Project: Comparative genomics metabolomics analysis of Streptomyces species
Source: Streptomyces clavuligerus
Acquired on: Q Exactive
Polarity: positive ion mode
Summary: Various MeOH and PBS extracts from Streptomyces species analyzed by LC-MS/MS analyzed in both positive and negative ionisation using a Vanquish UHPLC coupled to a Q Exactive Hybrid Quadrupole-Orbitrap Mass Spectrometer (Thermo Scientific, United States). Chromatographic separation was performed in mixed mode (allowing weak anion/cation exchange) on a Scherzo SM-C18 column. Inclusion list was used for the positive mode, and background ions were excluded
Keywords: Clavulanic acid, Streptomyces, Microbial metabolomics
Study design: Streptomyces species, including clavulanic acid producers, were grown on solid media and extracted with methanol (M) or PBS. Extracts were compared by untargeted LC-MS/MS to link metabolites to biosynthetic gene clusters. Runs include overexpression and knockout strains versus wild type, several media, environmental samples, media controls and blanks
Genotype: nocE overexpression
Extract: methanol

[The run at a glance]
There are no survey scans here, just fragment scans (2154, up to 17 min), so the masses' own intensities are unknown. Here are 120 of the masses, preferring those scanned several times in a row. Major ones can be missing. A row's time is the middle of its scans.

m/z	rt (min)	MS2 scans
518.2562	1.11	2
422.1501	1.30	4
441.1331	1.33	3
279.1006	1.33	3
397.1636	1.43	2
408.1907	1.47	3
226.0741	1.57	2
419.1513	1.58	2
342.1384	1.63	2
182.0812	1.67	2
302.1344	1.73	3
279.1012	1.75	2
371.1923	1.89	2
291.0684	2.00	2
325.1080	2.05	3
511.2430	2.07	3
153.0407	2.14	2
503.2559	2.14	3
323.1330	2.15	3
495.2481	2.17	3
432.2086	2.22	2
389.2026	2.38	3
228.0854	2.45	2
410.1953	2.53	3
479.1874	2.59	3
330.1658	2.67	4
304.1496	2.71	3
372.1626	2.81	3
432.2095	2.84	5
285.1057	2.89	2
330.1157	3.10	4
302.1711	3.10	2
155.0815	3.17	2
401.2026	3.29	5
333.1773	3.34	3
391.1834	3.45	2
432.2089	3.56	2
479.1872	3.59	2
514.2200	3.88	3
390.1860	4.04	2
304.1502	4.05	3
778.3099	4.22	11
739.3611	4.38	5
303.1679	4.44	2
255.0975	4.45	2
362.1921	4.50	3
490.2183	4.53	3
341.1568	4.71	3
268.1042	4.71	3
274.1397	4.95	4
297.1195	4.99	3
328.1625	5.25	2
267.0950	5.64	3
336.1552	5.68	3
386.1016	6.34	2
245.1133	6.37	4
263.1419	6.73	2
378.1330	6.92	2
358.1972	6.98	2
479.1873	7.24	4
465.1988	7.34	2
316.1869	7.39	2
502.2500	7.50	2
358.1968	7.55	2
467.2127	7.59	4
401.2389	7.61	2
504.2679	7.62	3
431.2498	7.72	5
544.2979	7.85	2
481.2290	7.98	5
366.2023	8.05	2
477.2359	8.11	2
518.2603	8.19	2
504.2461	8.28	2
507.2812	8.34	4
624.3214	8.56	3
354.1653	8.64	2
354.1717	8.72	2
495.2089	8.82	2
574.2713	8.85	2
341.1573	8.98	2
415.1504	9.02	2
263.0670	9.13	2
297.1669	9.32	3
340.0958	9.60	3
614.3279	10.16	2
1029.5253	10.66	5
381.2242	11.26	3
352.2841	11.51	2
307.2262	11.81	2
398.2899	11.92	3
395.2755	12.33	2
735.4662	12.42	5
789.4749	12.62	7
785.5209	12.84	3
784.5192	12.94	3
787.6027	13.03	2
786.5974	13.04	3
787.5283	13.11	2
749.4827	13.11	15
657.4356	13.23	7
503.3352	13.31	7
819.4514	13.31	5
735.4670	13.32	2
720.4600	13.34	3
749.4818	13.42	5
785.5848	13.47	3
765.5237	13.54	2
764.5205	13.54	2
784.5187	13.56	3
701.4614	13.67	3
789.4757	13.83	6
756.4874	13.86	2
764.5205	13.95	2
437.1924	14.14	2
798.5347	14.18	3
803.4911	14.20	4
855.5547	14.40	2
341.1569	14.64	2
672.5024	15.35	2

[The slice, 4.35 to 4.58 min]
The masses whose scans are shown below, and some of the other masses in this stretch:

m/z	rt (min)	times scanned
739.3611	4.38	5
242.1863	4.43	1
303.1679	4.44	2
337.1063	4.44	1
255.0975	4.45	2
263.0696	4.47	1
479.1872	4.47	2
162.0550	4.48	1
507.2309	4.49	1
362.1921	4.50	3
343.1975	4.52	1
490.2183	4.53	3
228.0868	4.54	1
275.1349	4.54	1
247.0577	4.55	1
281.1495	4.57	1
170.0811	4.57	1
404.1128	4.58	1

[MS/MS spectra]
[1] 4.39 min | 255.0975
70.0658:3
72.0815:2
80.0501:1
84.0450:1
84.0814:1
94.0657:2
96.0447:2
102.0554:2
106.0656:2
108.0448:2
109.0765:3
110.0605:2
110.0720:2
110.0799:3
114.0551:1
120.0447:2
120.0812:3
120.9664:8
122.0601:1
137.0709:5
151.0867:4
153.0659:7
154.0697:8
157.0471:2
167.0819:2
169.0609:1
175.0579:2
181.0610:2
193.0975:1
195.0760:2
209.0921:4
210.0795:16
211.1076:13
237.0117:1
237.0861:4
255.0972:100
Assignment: Ion formula probably C11H15N2O5+.
Peak formulas, by exact mass: m/z 70.0658 C4H8N+ (C7H7NO5 lost); m/z 72.0815 C4H10N+ (C7H5NO5 lost); m/z 80.0501 C5H6N+ (C6H9NO5 lost); m/z 84.0450 C4H6NO+ (C7H9NO4 lost); m/z 84.0814 C5H10N+ (C6H5NO5 lost); m/z 94.0657 C6H8N+ (C5H7NO5 lost); m/z 96.0447 C5H6NO+ (C6H9NO4 lost); m/z 102.0554 C4H8NO2+ (C7H7NO3 lost); m/z 106.0656 C7H8N+ (C4H7NO5 lost); m/z 108.0448 C6H6NO+ (C5H9NO4 lost); m/z 109.0765 C6H9N2+ (C5H6O5 lost); m/z 110.0605 C6H8NO+ (C5H7NO4 lost); m/z 114.0551 C5H8NO2+ (C6H7NO3 lost); m/z 120.0447 C7H6NO+ (C4H9NO4 lost); m/z 120.0812 C8H10N+ (C3H5NO5 lost); m/z 122.0601 C7H8NO+ (C4H7NO4 lost); m/z 137.0709 C7H9N2O+ (C4H6O4 lost); m/z 151.0867 C8H11N2O+ (C3H4O4 lost); m/z 153.0659 C7H9N2O2+ (C4H6O3 lost); m/z 167.0819 C8H11N2O2+ (C3H4O3 lost); m/z 169.0609 C7H9N2O3+ (C4H6O2 lost); m/z 181.0610 C8H9N2O3+ (C3H6O2 lost); m/z 193.0975 C10H13N2O2+ (CH2O3 lost); m/z 195.0760 C9H11N2O3+ (C2H4O2 lost); m/z 209.0921 C10H13N2O3+ (CH2O2 lost); m/z 211.1076 C10H15N2O3+ (CO2 lost); m/z 255.0972 C11H15N2O5+ precursor

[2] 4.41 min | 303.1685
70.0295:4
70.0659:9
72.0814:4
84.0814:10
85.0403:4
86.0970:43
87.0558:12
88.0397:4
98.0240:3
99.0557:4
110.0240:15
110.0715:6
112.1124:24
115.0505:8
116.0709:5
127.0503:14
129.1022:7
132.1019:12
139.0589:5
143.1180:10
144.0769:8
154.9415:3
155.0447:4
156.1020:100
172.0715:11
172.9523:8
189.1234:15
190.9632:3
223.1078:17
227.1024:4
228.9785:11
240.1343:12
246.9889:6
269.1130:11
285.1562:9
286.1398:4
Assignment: Low-mass fragments fit 156.1020 C8H14NO2+, 143.1180 C7H15N2O+, 132.1019 C6H14NO2+, 129.1022 C6H13N2O+, 127.0503 C5H7N2O2+, 116.0709 C5H10NO2+, 115.0505 C4H7N2O2+, 112.1124 C7H14N+, 110.0715 C5H8N3+, 110.0240 C5H4NO2+, 87.0558 C3H7N2O+, 86.0970 C5H12N+, 84.0814 C5H10N+. No confident formula. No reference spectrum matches.

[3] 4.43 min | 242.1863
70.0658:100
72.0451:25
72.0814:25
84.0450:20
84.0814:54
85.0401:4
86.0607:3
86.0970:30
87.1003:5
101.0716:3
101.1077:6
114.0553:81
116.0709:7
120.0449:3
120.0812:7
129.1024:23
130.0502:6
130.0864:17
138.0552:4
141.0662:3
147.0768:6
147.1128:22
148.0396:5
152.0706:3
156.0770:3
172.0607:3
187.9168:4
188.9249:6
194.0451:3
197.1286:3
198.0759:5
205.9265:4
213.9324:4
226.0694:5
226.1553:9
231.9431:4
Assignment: Ion formula C12H24N3O2+; adduct and structure open. This scan alone may not settle the call.
Ranked candidates for C12H23N3O2 [M+H]+: 0.33 3-(4-aminobutyl)-6-(2-methylpropyl)piperazine-2,5-dione, CC(C)CC1NC(=O)C(CCCCN)NC1=O; 0.08 3-(4-aminobutyl)-6-[(2S)-butan-2-yl]piperazine-2,5-dione, CCC(C)C1NC(=O)C(CCCCN)NC1=O (in silico); 0.59 not listed
Peak formulas, by exact mass: m/z 70.0658 C4H8N+ (C8H16N2O2 lost); m/z 72.0451 C3H6NO+ (C9H18N2O lost); m/z 72.0814 C4H10N+ (C8H14N2O2 lost); m/z 84.0450 C4H6NO+ (C8H18N2O lost); m/z 84.0814 C5H10N+ (C7H14N2O2 lost); m/z 85.0401 C3H5N2O+ (C9H19NO lost); m/z 86.0970 C5H12N+ (C7H12N2O2 lost); m/z 101.1077 C5H13N2+ (C7H11NO2 lost); m/z 114.0553 C5H8NO2+ (C7H16N2 lost); m/z 116.0709 C5H10NO2+ (C7H14N2 lost); m/z 120.0812 C8H10N+; m/z 129.1024 C6H13N2O+ (C6H11NO lost); m/z 130.0864 C6H12NO2+ (C6H12N2 lost); m/z 147.1128 C6H15N2O2+ (C6H9N lost); m/z 226.1553 C11H20N3O2+ (CH4 lost)

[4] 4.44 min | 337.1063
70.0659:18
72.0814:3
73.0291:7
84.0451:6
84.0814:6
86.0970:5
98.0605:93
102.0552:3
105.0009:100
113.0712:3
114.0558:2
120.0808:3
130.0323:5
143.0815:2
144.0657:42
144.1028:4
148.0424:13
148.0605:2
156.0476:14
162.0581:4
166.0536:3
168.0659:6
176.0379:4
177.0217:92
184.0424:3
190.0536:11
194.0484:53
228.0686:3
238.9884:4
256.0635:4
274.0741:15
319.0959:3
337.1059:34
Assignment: Likely formula C12H20N2O7S ([M+H]+, ion C12H21N2O7S+).
Ranked candidates for C12H20N2O7S [M+H]+: 0.19 NC(CCCC(=O)NC(CSCCC(=O)O)C(=O)O)C(=O)O (in silico); 0.81 not listed
Peak formulas, by exact mass: m/z 70.0659 C4H8N+; m/z 73.0291 C3H5O2+; m/z 84.0451 C4H6NO+; m/z 84.0814 C5H10N+; m/z 86.0970 C5H12N+; m/z 98.0605 C5H8NO+; m/z 105.0009 C3H5O2S+; m/z 130.0323 C5H8NOS+; m/z 144.0657 C6H10NO3+ (C6H11NO4S lost); m/z 144.1028 C7H14NO2+ (C5H7NO5S lost); m/z 148.0424 C5H10NO2S+ (C7H11NO5 lost); m/z 156.0476 C7H10NOS+ (C5H11NO6 lost); m/z 168.0659 C8H10NO3+ (C4H11NO4S lost); m/z 177.0217 C6H9O4S+ (C6H12N2O3 lost); m/z 190.0536 C7H12NO3S+ (C5H9NO4 lost); m/z 194.0484 C6H12NO4S+ (C6H9NO3 lost); m/z 256.0635 C11H14NO4S+; m/z 274.0741 C11H16NO5S+ (CH5NO2 lost); m/z 337.1059 C12H21N2O7S+ precursor

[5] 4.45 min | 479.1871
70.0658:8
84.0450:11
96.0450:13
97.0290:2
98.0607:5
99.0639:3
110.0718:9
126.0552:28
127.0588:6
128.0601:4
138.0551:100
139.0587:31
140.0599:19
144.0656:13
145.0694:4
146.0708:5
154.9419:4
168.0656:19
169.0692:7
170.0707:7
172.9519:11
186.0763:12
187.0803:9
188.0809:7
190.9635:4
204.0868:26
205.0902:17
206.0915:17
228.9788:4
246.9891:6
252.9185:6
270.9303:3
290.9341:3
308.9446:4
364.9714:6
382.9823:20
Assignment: Likely (NAG)(NAM)-None, CC(=O)NC1C(OC2C(CO)OC(O)C(NC(C)=O)C2OC(C)C(=O)O)OC(CO)C(O)C1O or a close isomer (C19H32N2O13, [M+H-H2O]+).
Ranked candidates: 0.12 (NAG)(NAM)-None, CC(=O)NC1C(OC2C(CO)OC(O)C(NC(C)=O)C2OC(C)C(=O)O)OC(CO)C(O)C1O as [M+H-H2O]+; 0.04 (NAG)(anNAM)-None, CC(=O)NC1C(OC2C3COC(O3)C(NC(C)=O)C2OC(C)C(=O)O)OC(CO)C(O)C1O as [M+H]+; 0.84 not listed
Peak formulas, by exact mass: m/z 70.0658 C4H8N+; m/z 84.0450 C4H6NO+; m/z 96.0450 C5H6NO+; m/z 98.0607 C5H8NO+; m/z 126.0552 C6H8NO2+; m/z 138.0551 C7H8NO2+; m/z 144.0656 C6H10NO3+; m/z 168.0656 C8H10NO3+; m/z 186.0763 C8H12NO4+; m/z 204.0868 C8H14NO5+

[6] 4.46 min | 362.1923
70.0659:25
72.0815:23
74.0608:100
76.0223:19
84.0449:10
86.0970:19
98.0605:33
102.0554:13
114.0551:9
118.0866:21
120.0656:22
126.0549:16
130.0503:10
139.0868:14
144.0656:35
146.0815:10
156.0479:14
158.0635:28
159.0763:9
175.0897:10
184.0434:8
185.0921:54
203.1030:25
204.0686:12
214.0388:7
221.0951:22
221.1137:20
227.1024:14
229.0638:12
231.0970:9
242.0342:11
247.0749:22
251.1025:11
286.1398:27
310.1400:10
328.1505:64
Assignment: Likely formula C15H27N3O7 ([M+H]+, ion C15H28N3O7+).
Peak formulas, by exact mass: m/z 70.0659 C4H8N+; m/z 72.0815 C4H10N+; m/z 74.0608 C3H8NO+; m/z 84.0449 C4H6NO+; m/z 86.0970 C5H12N+; m/z 98.0605 C5H8NO+; m/z 102.0554 C4H8NO2+; m/z 114.0551 C5H8NO2+; m/z 118.0866 C5H12NO2+; m/z 120.0656 C4H10NO3+; m/z 126.0549 C6H8NO2+; m/z 130.0503 C5H8NO3+; m/z 139.0868 C7H11N2O+; m/z 144.0656 C6H10NO3+; m/z 146.0815 C6H12NO3+; m/z 159.0763 C6H11N2O3+; m/z 185.0921 C8H13N2O3+ (C7H15NO4 lost); m/z 203.1030 C8H15N2O4+ (C7H13NO3 lost); m/z 221.1137 C8H17N2O5+ (C7H11NO2 lost); m/z 227.1024 C10H15N2O4+ (C5H13NO3 lost); m/z 251.1025 C12H15N2O4+; m/z 286.1398 C12H20N3O5+ (C3H8O2 lost); m/z 310.1400 C14H20N3O5+; m/z 328.1505 C14H22N3O6+

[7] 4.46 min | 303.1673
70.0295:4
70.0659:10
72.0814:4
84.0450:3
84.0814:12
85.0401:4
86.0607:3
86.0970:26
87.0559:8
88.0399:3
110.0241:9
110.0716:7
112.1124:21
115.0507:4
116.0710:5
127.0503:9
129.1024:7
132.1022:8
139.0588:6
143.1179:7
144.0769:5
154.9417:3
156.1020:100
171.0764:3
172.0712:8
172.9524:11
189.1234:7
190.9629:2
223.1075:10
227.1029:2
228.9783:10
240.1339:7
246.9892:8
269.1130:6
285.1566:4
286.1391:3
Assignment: Low-mass fragments fit 156.1020 C8H14NO2+, 143.1179 C7H15N2O+, 132.1022 C6H14NO2+, 129.1024 C6H13N2O+, 127.0503 C5H7N2O2+, 112.1124 C7H14N+, 110.0716 C5H8N3+, 110.0241 C5H4NO2+, 87.0559 C3H7N2O+, 86.0970 C5H12N+, 84.0814 C5H10N+. Tentative formulas, best first: C10H28N2O6P+ 0.18. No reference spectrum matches.

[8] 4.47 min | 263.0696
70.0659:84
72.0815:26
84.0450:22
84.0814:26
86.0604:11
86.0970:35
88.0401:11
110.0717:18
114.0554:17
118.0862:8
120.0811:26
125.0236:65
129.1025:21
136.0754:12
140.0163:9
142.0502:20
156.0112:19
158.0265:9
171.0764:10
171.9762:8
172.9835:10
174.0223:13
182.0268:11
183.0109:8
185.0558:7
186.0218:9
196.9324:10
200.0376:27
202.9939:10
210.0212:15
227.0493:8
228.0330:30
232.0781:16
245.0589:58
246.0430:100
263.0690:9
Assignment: Ion formula probably C9H15N2O5S+.
Peak formulas, by exact mass: m/z 70.0659 C4H8N+ (C5H7NO5S lost); m/z 72.0815 C4H10N+ (C5H5NO5S lost); m/z 84.0450 C4H6NO+ (C5H9NO4S lost); m/z 84.0814 C5H10N+ (C4H5NO5S lost); m/z 86.0604 C4H8NO+ (C5H7NO4S lost); m/z 86.0970 C5H12N+ (C4H3NO5S lost); m/z 88.0401 C3H6NO2+ (C6H9NO3S lost); m/z 114.0554 C5H8NO2+ (C4H7NO3S lost); m/z 118.0862 C5H12NO2+ (C4H3NO3S lost); m/z 120.0811 C8H10N+ (CH5NO5S lost); m/z 125.0236 C6H5O3+ (C3H10N2O2S lost); m/z 129.1025 C6H13N2O+ (C3H2O4S lost); m/z 136.0754 C8H10NO+ (CH5NO4S lost); m/z 140.0163 C6H6NOS+ (C3H9NO4 lost); m/z 142.0502 C6H8NO3+ (C3H7NO2S lost); m/z 156.0112 C6H6NO2S+ (C3H9NO3 lost); m/z 158.0265 C6H8NO2S+ (C3H7NO3 lost); m/z 171.0764 C7H11N2O3+ (C2H4O2S lost); m/z 174.0223 C6H8NO3S+ (C3H7NO2 lost); m/z 182.0268 C8H8NO2S+; m/z 183.0109 C8H7O3S+; m/z 185.0558 C7H9N2O4+ (C2H6OS lost); m/z 186.0218 C7H8NO3S+ (C2H7NO2 lost); m/z 200.0376 C8H10NO3S+ (CH5NO2 lost); m/z 227.0493 C9H11N2O3S+ (2 H2O lost); m/z 228.0330 C9H10NO4S+ (H2O + NH3 lost); m/z 245.0589 C9H13N2O4S+ (H2O lost); m/z 246.0430 C9H12NO5S+ (NH3 lost); m/z 263.0690 C9H15N2O5S+ precursor

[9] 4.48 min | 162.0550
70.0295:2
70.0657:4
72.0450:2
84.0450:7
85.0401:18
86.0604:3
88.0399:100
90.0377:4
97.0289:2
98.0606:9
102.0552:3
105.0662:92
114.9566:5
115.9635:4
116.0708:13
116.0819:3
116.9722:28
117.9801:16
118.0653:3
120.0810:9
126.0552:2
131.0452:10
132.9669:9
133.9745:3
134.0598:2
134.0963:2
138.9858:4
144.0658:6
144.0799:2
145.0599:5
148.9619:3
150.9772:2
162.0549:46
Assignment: Ion formula probably C9H8NO2+.

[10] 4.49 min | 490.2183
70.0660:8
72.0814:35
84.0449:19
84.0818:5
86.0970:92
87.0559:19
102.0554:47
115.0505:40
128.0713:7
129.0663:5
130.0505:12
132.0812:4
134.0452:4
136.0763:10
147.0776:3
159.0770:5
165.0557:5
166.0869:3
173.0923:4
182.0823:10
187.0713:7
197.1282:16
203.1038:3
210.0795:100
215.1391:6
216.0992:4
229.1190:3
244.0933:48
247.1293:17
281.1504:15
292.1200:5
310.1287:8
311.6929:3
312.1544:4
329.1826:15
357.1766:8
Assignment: Low-mass fragments fit 159.0770 C6H11N2O3+, 136.0763 C8H10NO+, 130.0505 C5H8NO3+, 128.0713 C6H10NO2+, 115.0505 C4H7N2O2+, 102.0554 C4H8NO2+, 87.0559 C3H7N2O+, 86.0970 C5H12N+, 84.0449 C4H6NO+, 72.0814 C4H10N+. No confident formula. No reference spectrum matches.

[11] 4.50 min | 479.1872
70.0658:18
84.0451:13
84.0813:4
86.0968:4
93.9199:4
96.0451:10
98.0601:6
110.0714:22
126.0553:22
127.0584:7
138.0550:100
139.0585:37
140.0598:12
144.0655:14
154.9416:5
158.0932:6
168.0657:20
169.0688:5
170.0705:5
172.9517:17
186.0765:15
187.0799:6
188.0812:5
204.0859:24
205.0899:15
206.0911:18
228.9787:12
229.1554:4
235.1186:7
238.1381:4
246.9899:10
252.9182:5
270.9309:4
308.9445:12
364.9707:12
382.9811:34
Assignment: Likely (NAG)(NAM)-None, CC(=O)NC1C(OC2C(CO)OC(O)C(NC(C)=O)C2OC(C)C(=O)O)OC(CO)C(O)C1O or a close isomer (C19H32N2O13, [M+H-H2O]+).
Ranked candidates: 0.11 (NAG)(NAM)-None, CC(=O)NC1C(OC2C(CO)OC(O)C(NC(C)=O)C2OC(C)C(=O)O)OC(CO)C(O)C1O as [M+H-H2O]+; 0.04 (NAG)(anNAM)-None, CC(=O)NC1C(OC2C3COC(O3)C(NC(C)=O)C2OC(C)C(=O)O)OC(CO)C(O)C1O as [M+H]+; 0.85 not listed
Peak formulas, by exact mass: m/z 70.0658 C4H8N+; m/z 84.0451 C4H6NO+; m/z 84.0813 C5H10N+; m/z 86.0968 C5H12N+; m/z 96.0451 C5H6NO+; m/z 98.0601 C5H8NO+; m/z 126.0553 C6H8NO2+; m/z 138.0550 C7H8NO2+; m/z 144.0655 C6H10NO3+; m/z 168.0657 C8H10NO3+; m/z 186.0765 C8H12NO4+; m/z 205.0899 C15H11N+•; m/z 229.1554 C11H21N2O3+; m/z 235.1186 C10H19O6+

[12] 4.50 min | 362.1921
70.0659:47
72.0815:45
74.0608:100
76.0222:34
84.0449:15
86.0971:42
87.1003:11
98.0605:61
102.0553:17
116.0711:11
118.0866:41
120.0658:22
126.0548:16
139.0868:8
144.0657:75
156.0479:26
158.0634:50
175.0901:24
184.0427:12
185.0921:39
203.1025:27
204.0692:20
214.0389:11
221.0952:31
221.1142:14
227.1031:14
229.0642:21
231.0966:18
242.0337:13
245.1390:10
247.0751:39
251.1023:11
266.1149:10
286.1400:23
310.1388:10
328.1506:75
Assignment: Likely formula C15H27N3O7 ([M+H]+, ion C15H28N3O7+).
Peak formulas, by exact mass: m/z 70.0659 C4H8N+; m/z 72.0815 C4H10N+; m/z 74.0608 C3H8NO+; m/z 84.0449 C4H6NO+; m/z 86.0971 C5H12N+; m/z 98.0605 C5H8NO+; m/z 102.0553 C4H8NO2+; m/z 116.0711 C5H10NO2+; m/z 118.0866 C5H12NO2+; m/z 120.0658 C4H10NO3+; m/z 126.0548 C6H8NO2+; m/z 139.0868 C7H11N2O+; m/z 144.0657 C6H10NO3+; m/z 185.0921 C8H13N2O3+ (C7H15NO4 lost); m/z 203.1025 C8H15N2O4+ (C7H13NO3 lost); m/z 221.1142 C8H17N2O5+ (C7H11NO2 lost); m/z 227.1031 C10H15N2O4+ (C5H13NO3 lost); m/z 245.1390 C12H21O5+ (C3H7N3O2 lost); m/z 251.1023 C12H15N2O4+; m/z 266.1149 C12H16N3O4+; m/z 286.1400 C12H20N3O5+ (C3H8O2 lost); m/z 328.1506 C14H22N3O6+

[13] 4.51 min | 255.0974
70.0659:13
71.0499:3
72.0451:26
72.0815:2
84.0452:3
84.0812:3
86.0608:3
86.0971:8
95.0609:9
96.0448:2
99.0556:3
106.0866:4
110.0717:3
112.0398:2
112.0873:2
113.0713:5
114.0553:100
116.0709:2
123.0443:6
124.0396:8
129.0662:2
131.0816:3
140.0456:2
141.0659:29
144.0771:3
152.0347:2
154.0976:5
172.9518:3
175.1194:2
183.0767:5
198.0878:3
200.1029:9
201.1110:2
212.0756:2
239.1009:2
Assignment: Ion formula probably C11H15N2O5+.
Peak formulas, by exact mass: m/z 70.0659 C4H8N+ (C7H7NO5 lost); m/z 72.0451 C3H6NO+ (C8H9NO4 lost); m/z 86.0971 C5H12N+ (C6H3NO5 lost); m/z 95.0609 C5H7N2+ (C6H8O5 lost); m/z 113.0713 C5H9N2O+ (C6H6O4 lost); m/z 114.0553 C5H8NO2+ (C6H7NO3 lost); m/z 123.0443 C7H7O2+ (C4H8N2O3 lost); m/z 124.0396 C6H6NO2+ (C5H9NO3 lost); m/z 141.0659 C6H9N2O2+ (C5H6O3 lost); m/z 183.0767 C8H11N2O3+ (C3H4O2 lost)

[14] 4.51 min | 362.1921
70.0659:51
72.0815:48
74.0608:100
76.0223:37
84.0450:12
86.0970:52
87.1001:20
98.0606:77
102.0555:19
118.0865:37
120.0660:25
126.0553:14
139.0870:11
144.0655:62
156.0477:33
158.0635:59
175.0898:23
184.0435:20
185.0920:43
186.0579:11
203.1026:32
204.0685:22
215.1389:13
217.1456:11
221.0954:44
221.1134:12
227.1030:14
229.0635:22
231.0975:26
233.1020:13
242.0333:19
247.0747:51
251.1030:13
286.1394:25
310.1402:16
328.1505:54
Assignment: Likely formula C15H27N3O7 ([M+H]+, ion C15H28N3O7+).
Peak formulas, by exact mass: m/z 70.0659 C4H8N+; m/z 72.0815 C4H10N+; m/z 74.0608 C3H8NO+; m/z 84.0450 C4H6NO+; m/z 86.0970 C5H12N+; m/z 98.0606 C5H8NO+; m/z 102.0555 C4H8NO2+; m/z 118.0865 C5H12NO2+; m/z 120.0660 C4H10NO3+; m/z 126.0553 C6H8NO2+; m/z 139.0870 C7H11N2O+; m/z 144.0655 C6H10NO3+; m/z 185.0920 C8H13N2O3+ (C7H15NO4 lost); m/z 203.1026 C8H15N2O4+ (C7H13NO3 lost); m/z 215.1389 C10H19N2O3+ (C5H9NO4 lost); m/z 221.1134 C8H17N2O5+ (C7H11NO2 lost); m/z 227.1030 C10H15N2O4+ (C5H13NO3 lost); m/z 231.0975 C9H15N2O5+ (C6H13NO2 lost); m/z 233.1020 C10H17O6+ (C5H11N3O lost); m/z 251.1030 C12H15N2O4+; m/z 286.1394 C12H20N3O5+ (C3H8O2 lost); m/z 310.1402 C14H20N3O5+; m/z 328.1505 C14H22N3O6+

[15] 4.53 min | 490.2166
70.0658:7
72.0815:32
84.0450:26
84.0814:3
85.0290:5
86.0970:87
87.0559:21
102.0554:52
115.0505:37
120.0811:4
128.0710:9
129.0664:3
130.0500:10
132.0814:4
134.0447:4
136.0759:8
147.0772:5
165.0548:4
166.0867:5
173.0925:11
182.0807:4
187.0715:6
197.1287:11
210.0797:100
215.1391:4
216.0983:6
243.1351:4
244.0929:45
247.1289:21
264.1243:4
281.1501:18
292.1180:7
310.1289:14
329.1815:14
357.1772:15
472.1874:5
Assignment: Low-mass fragments fit 173.0925 C7H13N2O3+, 166.0867 C9H12NO2+, 136.0759 C8H10NO+, 130.0500 C5H8NO3+, 128.0710 C6H10NO2+, 115.0505 C4H7N2O2+, 102.0554 C4H8NO2+, 87.0559 C3H7N2O+, 86.0970 C5H12N+, 85.0290 C4H5O2+, 84.0450 C4H6NO+, 72.0815 C4H10N+, 70.0658 C4H8N+. No confident formula. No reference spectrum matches.

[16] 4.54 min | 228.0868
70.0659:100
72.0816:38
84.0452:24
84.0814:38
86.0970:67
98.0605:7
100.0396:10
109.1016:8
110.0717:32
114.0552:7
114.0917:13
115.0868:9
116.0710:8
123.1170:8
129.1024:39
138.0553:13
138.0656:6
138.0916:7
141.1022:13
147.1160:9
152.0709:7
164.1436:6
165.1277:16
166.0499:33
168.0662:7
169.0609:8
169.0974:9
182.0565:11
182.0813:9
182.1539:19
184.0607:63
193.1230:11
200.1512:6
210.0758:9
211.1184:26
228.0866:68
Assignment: Ion formula probably C10H14NO5+. Likely class: Carboxylic acids and derivatives.
Peak formulas, by exact mass: m/z 70.0659 C4H8N+ (C6H6O5 lost); m/z 72.0816 C4H10N+ (C6H4O5 lost); m/z 84.0452 C4H6NO+ (C6H8O4 lost); m/z 84.0814 C5H10N+ (C5H4O5 lost); m/z 98.0605 C5H8NO+ (C5H6O4 lost); m/z 100.0396 C4H6NO2+ (C6H8O3 lost); m/z 109.1016 C8H13+ (C2HNO5 lost); m/z 114.0552 C5H8NO2+ (C5H6O3 lost); m/z 114.0917 C6H12NO+ (C4H2O4 lost); m/z 116.0710 C5H10NO2+ (C5H4O3 lost); m/z 138.0553 C7H8NO2+ (C3H6O3 lost); m/z 138.0916 C8H12NO+ (C2H2O4 lost); m/z 152.0709 C8H10NO2+ (C2H4O3 lost); m/z 166.0499 C8H8NO3+ (C2H6O2 lost); m/z 168.0662 C8H10NO3+ (C2H4O2 lost); m/z 182.0813 C9H12NO3+ (CH2O2 lost); m/z 184.0607 C8H10NO4+ (C2H4O lost); m/z 210.0758 C10H12NO4+ (H2O lost); m/z 228.0866 C10H14NO5+ precursor

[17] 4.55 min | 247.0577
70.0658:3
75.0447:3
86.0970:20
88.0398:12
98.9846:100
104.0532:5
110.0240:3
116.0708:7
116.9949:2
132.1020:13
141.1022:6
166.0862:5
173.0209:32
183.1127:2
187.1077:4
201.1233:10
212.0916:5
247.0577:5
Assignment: Low-mass fragments fit 116.0708 C5H10NO2+, 88.0398 C3H6NO2+, 86.0970 C5H12N+. No confident formula. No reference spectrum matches.

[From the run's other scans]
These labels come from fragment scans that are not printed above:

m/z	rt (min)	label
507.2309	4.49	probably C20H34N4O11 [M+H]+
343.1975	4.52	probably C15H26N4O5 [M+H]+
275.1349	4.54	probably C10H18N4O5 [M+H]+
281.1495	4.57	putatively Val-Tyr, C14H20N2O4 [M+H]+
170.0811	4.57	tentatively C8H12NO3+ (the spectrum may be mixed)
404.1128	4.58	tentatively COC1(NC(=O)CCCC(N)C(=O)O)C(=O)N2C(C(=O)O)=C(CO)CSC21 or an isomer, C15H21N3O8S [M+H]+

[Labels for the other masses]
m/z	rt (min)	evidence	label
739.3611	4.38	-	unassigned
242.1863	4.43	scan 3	probably C12H24N3O2+
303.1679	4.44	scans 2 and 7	unassigned
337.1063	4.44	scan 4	probably C12H20N2O7S [M+H]+
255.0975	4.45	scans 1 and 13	tentatively C11H15N2O5+
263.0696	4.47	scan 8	tentatively C9H15N2O5S+
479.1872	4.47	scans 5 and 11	likely (NAG)(NAM)-None or an isomer, C19H32N2O13 [M+H-H2O]+
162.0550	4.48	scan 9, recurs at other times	tentatively C9H8NO2+ (perhaps background, or a peak's tail)
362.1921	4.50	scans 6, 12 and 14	probably C15H27N3O7 [M+H]+
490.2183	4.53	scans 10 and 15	unassigned
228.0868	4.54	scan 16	tentatively C10H14NO5+
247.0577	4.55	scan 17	unassigned